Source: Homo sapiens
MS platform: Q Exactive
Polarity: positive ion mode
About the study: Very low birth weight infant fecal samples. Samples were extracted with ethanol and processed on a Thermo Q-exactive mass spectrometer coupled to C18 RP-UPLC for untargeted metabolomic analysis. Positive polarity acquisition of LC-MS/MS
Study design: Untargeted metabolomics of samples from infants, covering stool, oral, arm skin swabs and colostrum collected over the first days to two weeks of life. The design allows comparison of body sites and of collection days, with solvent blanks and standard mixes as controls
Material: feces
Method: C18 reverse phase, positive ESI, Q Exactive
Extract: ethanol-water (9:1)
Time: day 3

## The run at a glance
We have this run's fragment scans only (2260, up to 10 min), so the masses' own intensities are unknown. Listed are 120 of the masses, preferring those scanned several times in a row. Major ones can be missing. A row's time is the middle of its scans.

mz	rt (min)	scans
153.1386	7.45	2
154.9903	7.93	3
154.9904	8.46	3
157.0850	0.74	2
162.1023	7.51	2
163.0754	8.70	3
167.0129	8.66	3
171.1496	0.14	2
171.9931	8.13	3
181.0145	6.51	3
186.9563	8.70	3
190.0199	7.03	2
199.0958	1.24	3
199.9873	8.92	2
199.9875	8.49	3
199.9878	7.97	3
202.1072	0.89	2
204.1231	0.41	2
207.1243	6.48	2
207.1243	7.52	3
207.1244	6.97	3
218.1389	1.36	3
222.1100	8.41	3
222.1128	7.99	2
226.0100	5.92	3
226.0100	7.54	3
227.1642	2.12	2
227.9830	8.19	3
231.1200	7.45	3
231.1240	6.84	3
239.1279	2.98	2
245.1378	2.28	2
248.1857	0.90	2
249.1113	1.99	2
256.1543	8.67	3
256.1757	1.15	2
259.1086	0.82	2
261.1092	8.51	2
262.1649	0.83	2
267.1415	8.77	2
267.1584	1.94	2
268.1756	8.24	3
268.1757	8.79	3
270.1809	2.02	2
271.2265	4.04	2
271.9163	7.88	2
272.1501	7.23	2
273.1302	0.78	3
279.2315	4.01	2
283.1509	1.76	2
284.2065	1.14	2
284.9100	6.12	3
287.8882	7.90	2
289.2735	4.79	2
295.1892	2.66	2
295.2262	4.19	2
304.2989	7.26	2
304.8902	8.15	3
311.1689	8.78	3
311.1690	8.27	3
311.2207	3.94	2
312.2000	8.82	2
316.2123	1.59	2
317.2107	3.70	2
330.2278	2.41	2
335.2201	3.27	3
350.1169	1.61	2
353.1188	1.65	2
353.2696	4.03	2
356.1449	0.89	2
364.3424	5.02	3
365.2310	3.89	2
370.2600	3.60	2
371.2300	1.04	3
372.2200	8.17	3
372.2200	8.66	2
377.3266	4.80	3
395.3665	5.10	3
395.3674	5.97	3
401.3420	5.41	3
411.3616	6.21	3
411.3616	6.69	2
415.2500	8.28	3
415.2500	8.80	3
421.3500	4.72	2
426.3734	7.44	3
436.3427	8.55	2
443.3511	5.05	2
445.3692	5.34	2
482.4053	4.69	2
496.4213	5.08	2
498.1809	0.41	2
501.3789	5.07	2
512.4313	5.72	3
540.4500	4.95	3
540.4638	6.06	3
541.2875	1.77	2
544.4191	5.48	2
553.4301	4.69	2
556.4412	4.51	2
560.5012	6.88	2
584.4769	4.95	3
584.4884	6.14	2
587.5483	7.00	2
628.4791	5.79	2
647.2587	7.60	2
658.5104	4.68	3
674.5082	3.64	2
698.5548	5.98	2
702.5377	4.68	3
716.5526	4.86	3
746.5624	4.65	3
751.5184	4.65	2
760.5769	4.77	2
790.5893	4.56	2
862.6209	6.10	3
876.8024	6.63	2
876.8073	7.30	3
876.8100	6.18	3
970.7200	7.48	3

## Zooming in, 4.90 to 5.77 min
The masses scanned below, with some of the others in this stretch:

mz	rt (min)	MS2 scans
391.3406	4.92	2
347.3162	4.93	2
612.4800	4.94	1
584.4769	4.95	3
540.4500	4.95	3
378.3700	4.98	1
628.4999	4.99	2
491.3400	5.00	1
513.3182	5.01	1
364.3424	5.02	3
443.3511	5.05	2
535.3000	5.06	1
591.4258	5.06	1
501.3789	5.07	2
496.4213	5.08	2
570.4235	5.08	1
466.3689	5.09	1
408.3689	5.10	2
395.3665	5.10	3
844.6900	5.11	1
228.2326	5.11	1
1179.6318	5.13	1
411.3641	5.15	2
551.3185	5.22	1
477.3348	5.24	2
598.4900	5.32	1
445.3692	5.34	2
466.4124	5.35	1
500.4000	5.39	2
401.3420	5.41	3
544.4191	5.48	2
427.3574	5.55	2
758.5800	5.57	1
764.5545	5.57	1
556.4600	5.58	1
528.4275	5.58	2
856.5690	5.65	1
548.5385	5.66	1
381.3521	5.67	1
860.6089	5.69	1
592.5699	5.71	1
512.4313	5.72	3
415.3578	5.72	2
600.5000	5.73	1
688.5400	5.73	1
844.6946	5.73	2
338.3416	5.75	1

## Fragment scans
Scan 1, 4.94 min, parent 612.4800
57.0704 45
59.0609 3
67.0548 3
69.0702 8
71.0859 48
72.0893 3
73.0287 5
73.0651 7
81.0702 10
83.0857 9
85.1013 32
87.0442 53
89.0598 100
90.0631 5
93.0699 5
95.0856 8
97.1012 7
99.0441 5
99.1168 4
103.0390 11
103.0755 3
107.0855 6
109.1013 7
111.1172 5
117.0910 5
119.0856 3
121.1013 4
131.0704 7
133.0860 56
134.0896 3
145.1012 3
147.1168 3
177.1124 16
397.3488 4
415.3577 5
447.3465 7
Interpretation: Low-mass fragments fit 109.1013 C8H13+, 107.0855 C8H11+, 103.0390 C4H7O3+, 97.1012 C7H13+, 95.0856 C7H11+, 89.0598 C4H9O2+, 87.0442 C4H7O2+, 85.1013 C6H13+, 83.0857 C6H11+, 81.0702 C6H9+, 73.0651 C4H9O+, 71.0859 C5H11+, 69.0702 C5H9+, 57.0704 C4H9+. Possible markers: 89.0598 (polyethylene glycol unit). Tentative formulas, best first: C35H66NO7+, score 0.20. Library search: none.

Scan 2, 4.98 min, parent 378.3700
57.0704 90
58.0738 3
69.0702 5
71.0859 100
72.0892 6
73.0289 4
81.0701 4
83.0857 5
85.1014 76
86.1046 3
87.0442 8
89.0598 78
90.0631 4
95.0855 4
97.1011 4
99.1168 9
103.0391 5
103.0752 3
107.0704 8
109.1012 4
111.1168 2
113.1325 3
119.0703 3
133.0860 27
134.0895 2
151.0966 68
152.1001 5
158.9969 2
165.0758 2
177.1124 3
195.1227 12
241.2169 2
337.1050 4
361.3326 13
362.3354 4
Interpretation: Low-mass fragments fit 107.0704 C4H11O3+, 99.1168 C7H15+, 89.0598 C4H9O2+, 87.0442 C4H7O2+, 85.1014 C6H13+, 83.0857 C6H11+, 71.0859 C5H11+, 69.0702 C5H9+, 57.0704 C4H9+. Possible markers: 89.0598 (polyethylene glycol unit). No formula scored well. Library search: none.

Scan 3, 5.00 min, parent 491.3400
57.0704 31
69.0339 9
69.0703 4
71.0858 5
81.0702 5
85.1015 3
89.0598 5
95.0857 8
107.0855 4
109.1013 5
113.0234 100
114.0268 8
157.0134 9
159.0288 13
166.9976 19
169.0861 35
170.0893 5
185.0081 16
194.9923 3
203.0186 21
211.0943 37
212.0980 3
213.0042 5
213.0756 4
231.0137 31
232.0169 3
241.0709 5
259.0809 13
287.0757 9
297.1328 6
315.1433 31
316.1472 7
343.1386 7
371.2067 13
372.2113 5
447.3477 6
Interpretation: Low-mass fragments fit 113.0234 C5H5O3+, 109.1013 C8H13+, 95.0857 C7H11+, 81.0702 C6H9+, 69.0339 C4H5O+, 57.0704 C4H9+. No formula scored well. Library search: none.

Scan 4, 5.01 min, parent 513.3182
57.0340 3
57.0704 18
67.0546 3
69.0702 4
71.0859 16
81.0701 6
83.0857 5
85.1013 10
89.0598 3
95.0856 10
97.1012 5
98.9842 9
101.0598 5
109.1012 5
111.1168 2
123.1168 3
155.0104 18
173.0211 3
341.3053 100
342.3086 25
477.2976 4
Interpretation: Probably LPG 18:0, C24H49O9P, as [M+H]+. Confidence 0.71.
Fragment ions: 477.2976 C24H46O7P+; 341.3053 C21H41O3+; 155.0104 C3H8O5P+; 109.1012 C8H13+; 101.0598 C5H9O2+; 98.9842 H4O4P+; 97.1012 C7H13+; 95.0856 C7H11+; 85.1013 C6H13+; 83.0857 C6H11+; 81.0701 C6H9+; 71.0859 C5H11+; 57.0704 C4H9+

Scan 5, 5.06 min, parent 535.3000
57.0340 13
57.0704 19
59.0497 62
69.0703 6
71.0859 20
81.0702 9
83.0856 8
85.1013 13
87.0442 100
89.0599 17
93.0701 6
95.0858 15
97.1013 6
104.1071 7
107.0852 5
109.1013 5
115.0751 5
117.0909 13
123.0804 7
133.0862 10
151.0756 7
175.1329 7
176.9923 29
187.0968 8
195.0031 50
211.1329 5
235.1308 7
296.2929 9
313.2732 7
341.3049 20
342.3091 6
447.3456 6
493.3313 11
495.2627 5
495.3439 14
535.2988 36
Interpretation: Appears at about the same time as scan 4, and together they fit one molecule, C24H49O9P, as [M+H]+ there and [M+Na]+ here. Tentatively the lipid LPG 18:0 (C24H49O9P, [M+Na]+). This ion alone may not settle the call. Confidence 0.62.
Fragment ions: 535.2988 precursor; 341.3049 C21H41O3+; 313.2732 C19H37O3+; 211.1329 C12H19O3+; 195.0031 C3H9NaO6P+; 187.0968 C9H15O4+; 176.9923 C3H7NaO5P+; 175.1329 C9H19O3+; 151.0756 C9H11O2+; 133.0862 C6H13O3+; 123.0804 C8H11O+; 117.0909 C6H13O2+; 115.0751 C6H11O2+; 109.1013 C8H13+; 107.0852 C8H11+; 97.1013 C7H13+; 95.0858 C7H11+; 93.0701 C7H9+; 89.0599 C4H9O2+; 87.0442 C4H7O2+; 85.1013 C6H13+; 83.0856 C6H11+; 81.0702 C6H9+; 71.0859 C5H11+; 69.0703 C5H9+; 59.0497 C3H7O+; 57.0704 C4H9+; 57.0340 C3H5O+

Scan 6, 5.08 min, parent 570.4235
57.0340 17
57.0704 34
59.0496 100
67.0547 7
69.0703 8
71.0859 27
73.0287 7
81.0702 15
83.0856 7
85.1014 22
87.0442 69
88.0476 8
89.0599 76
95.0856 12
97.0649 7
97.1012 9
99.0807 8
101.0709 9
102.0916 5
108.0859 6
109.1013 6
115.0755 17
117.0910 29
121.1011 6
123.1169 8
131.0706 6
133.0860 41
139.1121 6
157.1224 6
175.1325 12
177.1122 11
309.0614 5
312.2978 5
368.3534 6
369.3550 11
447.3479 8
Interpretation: Tentative composition C28H60NO10+. Confidence 0.53.
Fragment ions: 177.1122 C8H17O4+; 175.1325 C9H19O3+; 157.1224 C9H17O2+; 139.1121 C9H15O+; 133.0860 C6H13O3+; 131.0706 C6H11O3+; 123.1169 C9H15+; 121.1011 C9H13+; 117.0910 C6H13O2+; 115.0755 C6H11O2+; 109.1013 C8H13+; 99.0807 C6H11O+; 97.1012 C7H13+; 97.0649 C6H9O+; 95.0856 C7H11+; 89.0599 C4H9O2+; 87.0442 C4H7O2+; 85.1014 C6H13+; 83.0856 C6H11+; 81.0702 C6H9+; 73.0287 C3H5O2+; 71.0859 C5H11+; 69.0703 C5H9+; 67.0547 C5H7+; 59.0496 C3H7O+; 57.0704 C4H9+; 57.0340 C3H5O+

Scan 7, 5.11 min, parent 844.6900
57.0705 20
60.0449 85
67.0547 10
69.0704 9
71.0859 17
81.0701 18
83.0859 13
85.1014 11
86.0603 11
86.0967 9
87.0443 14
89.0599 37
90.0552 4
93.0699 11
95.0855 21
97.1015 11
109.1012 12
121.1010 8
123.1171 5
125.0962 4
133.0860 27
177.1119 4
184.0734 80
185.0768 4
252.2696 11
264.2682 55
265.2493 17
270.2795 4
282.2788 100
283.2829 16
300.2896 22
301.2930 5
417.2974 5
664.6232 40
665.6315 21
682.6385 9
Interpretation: Low-mass fragments fit 121.1010 C9H13+, 109.1012 C8H13+, 97.1015 C7H13+, 95.0855 C7H11+, 93.0699 C7H9+, 89.0599 C4H9O2+, 87.0443 C4H7O2+, 86.0967 C5H12N+, 86.0603 C4H8NO+, 85.1014 C6H13+, 83.0859 C6H11+, 81.0701 C6H9+, 71.0859 C5H11+, 69.0704 C5H9+, 67.0547 C5H7+, 60.0449 C2H6NO+, 57.0705 C4H9+. Possible markers: 89.0599 (polyethylene glycol unit). No formula scored well. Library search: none.

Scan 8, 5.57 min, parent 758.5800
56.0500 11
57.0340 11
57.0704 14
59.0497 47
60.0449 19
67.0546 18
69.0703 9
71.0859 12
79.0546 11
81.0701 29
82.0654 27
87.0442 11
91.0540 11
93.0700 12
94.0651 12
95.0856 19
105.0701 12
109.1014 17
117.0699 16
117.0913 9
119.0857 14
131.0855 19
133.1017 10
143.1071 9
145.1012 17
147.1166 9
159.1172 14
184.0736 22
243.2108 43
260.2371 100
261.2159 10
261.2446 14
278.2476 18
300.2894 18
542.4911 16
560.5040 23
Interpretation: Low-mass fragments fit 159.1172 C12H15+, 147.1166 C11H15+, 145.1012 C11H13+, 143.1071 C8H15O2+, 133.1017 C10H13+, 131.0855 C10H11+, 119.0857 C9H11+, 117.0699 C9H9+, 109.1014 C8H13+, 105.0701 C8H9+, 95.0856 C7H11+, 94.0651 C6H8N+, 93.0700 C7H9+, 91.0540 C7H7+, 87.0442 C4H7O2+, 82.0654 C5H8N+, 81.0701 C6H9+, 79.0546 C6H7+, 71.0859 C5H11+, 69.0703 C5H9+, 67.0546 C5H7+, 60.0449 C2H6NO+, 59.0497 C3H7O+, 57.0704 C4H9+, 57.0340 C3H5O+, 56.0500 C3H6N+. Tentative formulas, best first: C42H80NO10+, score 0.27. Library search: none.

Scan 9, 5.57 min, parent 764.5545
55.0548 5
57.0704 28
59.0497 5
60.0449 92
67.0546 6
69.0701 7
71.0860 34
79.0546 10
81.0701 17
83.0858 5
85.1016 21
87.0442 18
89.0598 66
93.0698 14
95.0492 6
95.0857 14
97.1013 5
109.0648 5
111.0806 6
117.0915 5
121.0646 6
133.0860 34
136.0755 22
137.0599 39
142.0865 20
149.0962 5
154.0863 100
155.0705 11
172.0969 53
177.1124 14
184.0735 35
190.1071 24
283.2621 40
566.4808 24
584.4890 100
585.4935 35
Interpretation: Neutral losses: C6H12O6 to 584.4890. Low-mass fragments fit 117.0915 C6H13O2+, 97.1013 C7H13+, 95.0857 C7H11+, 93.0698 C7H9+, 89.0598 C4H9O2+, 87.0442 C4H7O2+, 85.1016 C6H13+, 83.0858 C6H11+, 81.0701 C6H9+, 79.0546 C6H7+, 71.0860 C5H11+, 69.0701 C5H9+, 67.0546 C5H7+, 60.0449 C2H6NO+, 59.0497 C3H7O+, 57.0704 C4H9+, 55.0548 C4H7+. Possible markers: 89.0598 (polyethylene glycol unit). No formula scored well. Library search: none.

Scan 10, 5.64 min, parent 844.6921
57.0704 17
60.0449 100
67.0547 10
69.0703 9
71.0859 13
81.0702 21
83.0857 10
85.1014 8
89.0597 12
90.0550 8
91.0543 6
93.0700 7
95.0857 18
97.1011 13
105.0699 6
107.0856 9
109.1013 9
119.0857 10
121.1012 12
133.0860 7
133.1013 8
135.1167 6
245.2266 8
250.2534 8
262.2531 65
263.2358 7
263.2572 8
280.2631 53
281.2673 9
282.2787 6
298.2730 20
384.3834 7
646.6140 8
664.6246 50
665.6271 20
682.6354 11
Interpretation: Tentatively the lipid HexCer 42:1;O4 (C48H93NO10, [M+H]+). Confidence 0.62.
Fragment ions: 682.6354 C42H84NO5+; 664.6246 C42H82NO4+; 646.6140 C42H80NO3+; 384.3834 C24H50NO2+; 298.2730 C18H36NO2+; 282.2787 C18H36NO+; 280.2631 C18H34NO+; 263.2358 C18H31O+; 262.2531 C18H32N+; 250.2534 C17H32N+; 245.2266 C18H29+; 135.1167 C10H15+; 133.1013 C10H13+; 121.1012 C9H13+; 119.0857 C9H11+; 109.1013 C8H13+; 107.0856 C8H11+; 105.0699 C8H9+; 97.1011 C7H13+; 95.0857 C7H11+; 93.0700 C7H9+; 91.0543 C7H7+; 90.0550 C3H8NO2+; 85.1014 C6H13+; 83.0857 C6H11+; 81.0702 C6H9+; 71.0859 C5H11+; 69.0703 C5H9+; 67.0547 C5H7+; 60.0449 C2H6NO+; 57.0704 C4H9+

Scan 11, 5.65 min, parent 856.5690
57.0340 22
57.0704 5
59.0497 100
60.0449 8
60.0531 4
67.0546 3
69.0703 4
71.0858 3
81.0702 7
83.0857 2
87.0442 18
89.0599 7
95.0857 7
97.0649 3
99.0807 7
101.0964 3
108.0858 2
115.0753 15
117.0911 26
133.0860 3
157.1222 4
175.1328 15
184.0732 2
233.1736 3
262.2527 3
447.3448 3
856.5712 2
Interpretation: Low-mass fragments fit 95.0857 C7H11+, 89.0599 C4H9O2+, 87.0442 C4H7O2+, 81.0702 C6H9+, 60.0449 C2H6NO+, 59.0497 C3H7O+, 57.0704 C4H9+, 57.0340 C3H5O+. No formula scored well. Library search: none.

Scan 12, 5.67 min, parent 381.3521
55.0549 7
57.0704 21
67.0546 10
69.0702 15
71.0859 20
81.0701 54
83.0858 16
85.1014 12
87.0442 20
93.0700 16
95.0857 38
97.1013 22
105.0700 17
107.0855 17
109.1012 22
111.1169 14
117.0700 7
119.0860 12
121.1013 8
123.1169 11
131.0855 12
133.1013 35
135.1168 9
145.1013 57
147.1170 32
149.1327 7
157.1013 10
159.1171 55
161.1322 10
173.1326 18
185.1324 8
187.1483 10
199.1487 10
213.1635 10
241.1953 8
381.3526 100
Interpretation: C28H45+; most likely C28H48O2 as [M+H-2H2O]+. No structure assigned. Confidence 0.83.
Chance of each structure for C28H48O2 [M+H-2H2O]+: 0.10 CC(C)C(C)CCC(C)C1CCC2C3C(O)C=C4CC(O)CCC4(C)C3CCC12C; 0.90 none of these
Fragment ions: 381.3526 precursor; 241.1953 C18H25+; 213.1635 C16H21+; 199.1487 C15H19+; 187.1483 C14H19+; 185.1324 C14H17+; 173.1326 C13H17+; 161.1322 C12H17+; 159.1171 C12H15+; 157.1013 C12H13+; 149.1327 C11H17+; 147.1170 C11H15+; 145.1013 C11H13+; 135.1168 C10H15+; 133.1013 C10H13+; 131.0855 C10H11+; 123.1169 C9H15+; 121.1013 C9H13+; 119.0860 C9H11+; 117.0700 C9H9+; 111.1169 C8H15+; 109.1012 C8H13+; 107.0855 C8H11+; 105.0700 C8H9+; 97.1013 C7H13+; 95.0857 C7H11+; 93.0700 C7H9+; 85.1014 C6H13+; 83.0858 C6H11+; 81.0701 C6H9+; 71.0859 C5H11+; 69.0702 C5H9+; 67.0546 C5H7+; 57.0704 C4H9+; 55.0549 C4H7+

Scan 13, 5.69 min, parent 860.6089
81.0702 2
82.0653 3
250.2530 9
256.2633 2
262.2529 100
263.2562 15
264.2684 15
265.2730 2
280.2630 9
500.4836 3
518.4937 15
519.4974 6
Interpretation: Tentatively the lipid Hex2Cer 34:2;O2 (C46H85NO13, [M+H]+). Confidence 0.76.
Fragment ions: 518.4937 C34H64NO2+; 280.2630 C18H34NO+; 264.2684 C18H34N+; 262.2529 C18H32N+; 250.2530 C17H32N+

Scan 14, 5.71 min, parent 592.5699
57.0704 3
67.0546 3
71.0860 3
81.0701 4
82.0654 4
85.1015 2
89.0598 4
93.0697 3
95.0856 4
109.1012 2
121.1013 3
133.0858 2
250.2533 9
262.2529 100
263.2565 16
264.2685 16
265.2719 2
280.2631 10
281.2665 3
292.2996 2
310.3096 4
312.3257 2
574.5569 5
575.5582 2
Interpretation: Tentatively the lipid Cer 38:2;O2 (C38H73NO3, [M+H]+). Confidence 0.65.
Fragment ions: 574.5569 C38H72NO2+; 280.2631 C18H34NO+; 264.2685 C18H34N+; 262.2529 C18H32N+; 250.2533 C17H32N+; 95.0856 C7H11+; 82.0654 C5H8N+

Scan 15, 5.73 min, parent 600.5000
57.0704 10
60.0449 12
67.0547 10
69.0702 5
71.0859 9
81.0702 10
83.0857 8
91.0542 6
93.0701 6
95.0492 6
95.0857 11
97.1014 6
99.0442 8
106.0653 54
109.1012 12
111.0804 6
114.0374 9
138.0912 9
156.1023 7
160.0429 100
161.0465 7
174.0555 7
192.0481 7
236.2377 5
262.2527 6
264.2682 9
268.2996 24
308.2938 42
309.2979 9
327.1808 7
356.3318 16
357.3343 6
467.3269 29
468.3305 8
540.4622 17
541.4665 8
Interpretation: Low-mass fragments fit 156.1023 C8H14NO2+, 109.1012 C8H13+, 106.0653 C7H8N+, 97.1014 C7H13+, 95.0857 C7H11+, 93.0701 C7H9+, 91.0542 C7H7+, 83.0857 C6H11+, 81.0702 C6H9+, 71.0859 C5H11+, 69.0702 C5H9+, 67.0547 C5H7+, 60.0449 C2H6NO+, 57.0704 C4H9+. No formula scored well. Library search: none.

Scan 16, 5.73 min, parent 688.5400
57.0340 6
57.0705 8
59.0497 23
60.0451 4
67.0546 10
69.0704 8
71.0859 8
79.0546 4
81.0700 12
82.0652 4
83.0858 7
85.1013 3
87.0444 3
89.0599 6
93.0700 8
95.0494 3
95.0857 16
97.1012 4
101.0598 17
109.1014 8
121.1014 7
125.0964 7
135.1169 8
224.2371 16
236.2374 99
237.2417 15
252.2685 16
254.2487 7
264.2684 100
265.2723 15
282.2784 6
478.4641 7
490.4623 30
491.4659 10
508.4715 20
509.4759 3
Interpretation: Probably HexCer 32:1;O3, C38H73NO9, as [M+H]+. Confidence 0.73.
Fragment ions: 508.4715 C32H62NO3+; 490.4623 C32H60NO2+; 478.4641 C31H60NO2+; 282.2784 C18H36NO+; 264.2684 C18H34N+; 254.2487 C16H32NO+; 252.2685 C17H34N+; 236.2374 C16H30N+; 224.2371 C15H30N+; 135.1169 C10H15+; 125.0964 C8H13O+; 121.1014 C9H13+; 109.1014 C8H13+; 101.0598 C5H9O2+; 97.1012 C7H13+; 95.0857 C7H11+; 93.0700 C7H9+; 83.0858 C6H11+; 81.0700 C6H9+; 71.0859 C5H11+; 69.0704 C5H9+; 67.0546 C5H7+; 59.0497 C3H7O+; 57.0705 C4H9+; 57.0340 C3H5O+

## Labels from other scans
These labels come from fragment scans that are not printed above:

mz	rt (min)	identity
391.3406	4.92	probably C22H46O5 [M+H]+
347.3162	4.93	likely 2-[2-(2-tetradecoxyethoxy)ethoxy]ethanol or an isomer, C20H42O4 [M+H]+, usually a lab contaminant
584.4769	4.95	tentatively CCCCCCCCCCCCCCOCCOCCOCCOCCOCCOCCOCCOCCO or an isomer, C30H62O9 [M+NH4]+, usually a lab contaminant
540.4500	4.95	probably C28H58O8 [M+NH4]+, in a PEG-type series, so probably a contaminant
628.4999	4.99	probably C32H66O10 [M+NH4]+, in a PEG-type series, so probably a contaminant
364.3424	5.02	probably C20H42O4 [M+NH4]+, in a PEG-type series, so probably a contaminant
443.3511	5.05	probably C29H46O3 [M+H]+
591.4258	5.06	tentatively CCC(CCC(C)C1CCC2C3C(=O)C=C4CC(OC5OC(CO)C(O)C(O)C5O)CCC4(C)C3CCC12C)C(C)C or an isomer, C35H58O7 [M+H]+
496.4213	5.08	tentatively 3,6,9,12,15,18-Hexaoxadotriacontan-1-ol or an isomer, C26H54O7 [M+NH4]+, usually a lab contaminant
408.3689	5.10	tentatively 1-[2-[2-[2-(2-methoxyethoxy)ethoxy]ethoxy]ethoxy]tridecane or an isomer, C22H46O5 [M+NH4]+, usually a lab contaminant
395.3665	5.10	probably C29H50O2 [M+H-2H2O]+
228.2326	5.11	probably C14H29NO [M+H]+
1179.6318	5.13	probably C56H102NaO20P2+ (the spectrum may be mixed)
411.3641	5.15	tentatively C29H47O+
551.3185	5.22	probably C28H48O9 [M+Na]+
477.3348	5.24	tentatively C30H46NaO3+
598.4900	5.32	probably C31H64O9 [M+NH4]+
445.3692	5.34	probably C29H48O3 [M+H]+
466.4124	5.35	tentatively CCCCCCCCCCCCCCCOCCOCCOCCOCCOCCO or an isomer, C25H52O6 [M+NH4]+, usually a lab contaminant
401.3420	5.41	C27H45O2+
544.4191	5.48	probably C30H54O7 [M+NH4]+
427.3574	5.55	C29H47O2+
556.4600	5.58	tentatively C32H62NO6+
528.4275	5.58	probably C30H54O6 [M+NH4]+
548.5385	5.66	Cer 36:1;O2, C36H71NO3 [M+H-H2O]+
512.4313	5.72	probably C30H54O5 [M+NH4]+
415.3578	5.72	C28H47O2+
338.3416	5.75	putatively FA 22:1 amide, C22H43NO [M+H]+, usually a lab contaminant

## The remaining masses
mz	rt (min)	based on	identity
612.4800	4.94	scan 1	unlabelled
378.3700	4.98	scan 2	unlabelled
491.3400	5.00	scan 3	unlabelled
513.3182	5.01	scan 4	likely LPG 18:0, C24H49O9P [M+H]+
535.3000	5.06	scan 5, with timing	probably [M+Na]+ of the molecule that gives 513.3182 (likely LPG 18:0)
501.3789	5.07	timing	probably [M+Na]+ of the molecule that gives 496.4213 (tentatively 3,6,9,12,15,18-Hexaoxadotriacontan-1-ol or an isomer), usually a lab contaminant
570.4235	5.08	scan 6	tentatively C28H60NO10+
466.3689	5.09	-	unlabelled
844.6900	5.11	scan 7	unlabelled
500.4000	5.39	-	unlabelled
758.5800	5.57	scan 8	unlabelled
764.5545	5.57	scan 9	unlabelled
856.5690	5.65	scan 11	unlabelled
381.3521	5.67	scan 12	probably C28H48O2 [M+H-2H2O]+
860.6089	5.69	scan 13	tentatively Hex2Cer 34:2;O2, C46H85NO13 [M+H]+
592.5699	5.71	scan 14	tentatively Cer 38:2;O2, C38H73NO3 [M+H]+
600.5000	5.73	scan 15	unlabelled
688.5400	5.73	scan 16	likely HexCer 32:1;O3, C38H73NO9 [M+H]+
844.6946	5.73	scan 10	tentatively HexCer 42:1;O4, C48H93NO10 [M+H]+

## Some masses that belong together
- At 5.01 min, 2 masses probably come from one molecule, likely LPG 18:0 (C24H49O9P): 513.3182 [M+H]+ and 535.3000 [M+Na]+.
- At 5.08 min, 2 masses probably come from one molecule, tentatively 3,6,9,12,15,18-Hexaoxadotriacontan-1-ol or an isomer (C26H54O7), usually a lab contaminant: 496.4213 [M+NH4]+ and 501.3789 [M+Na]+.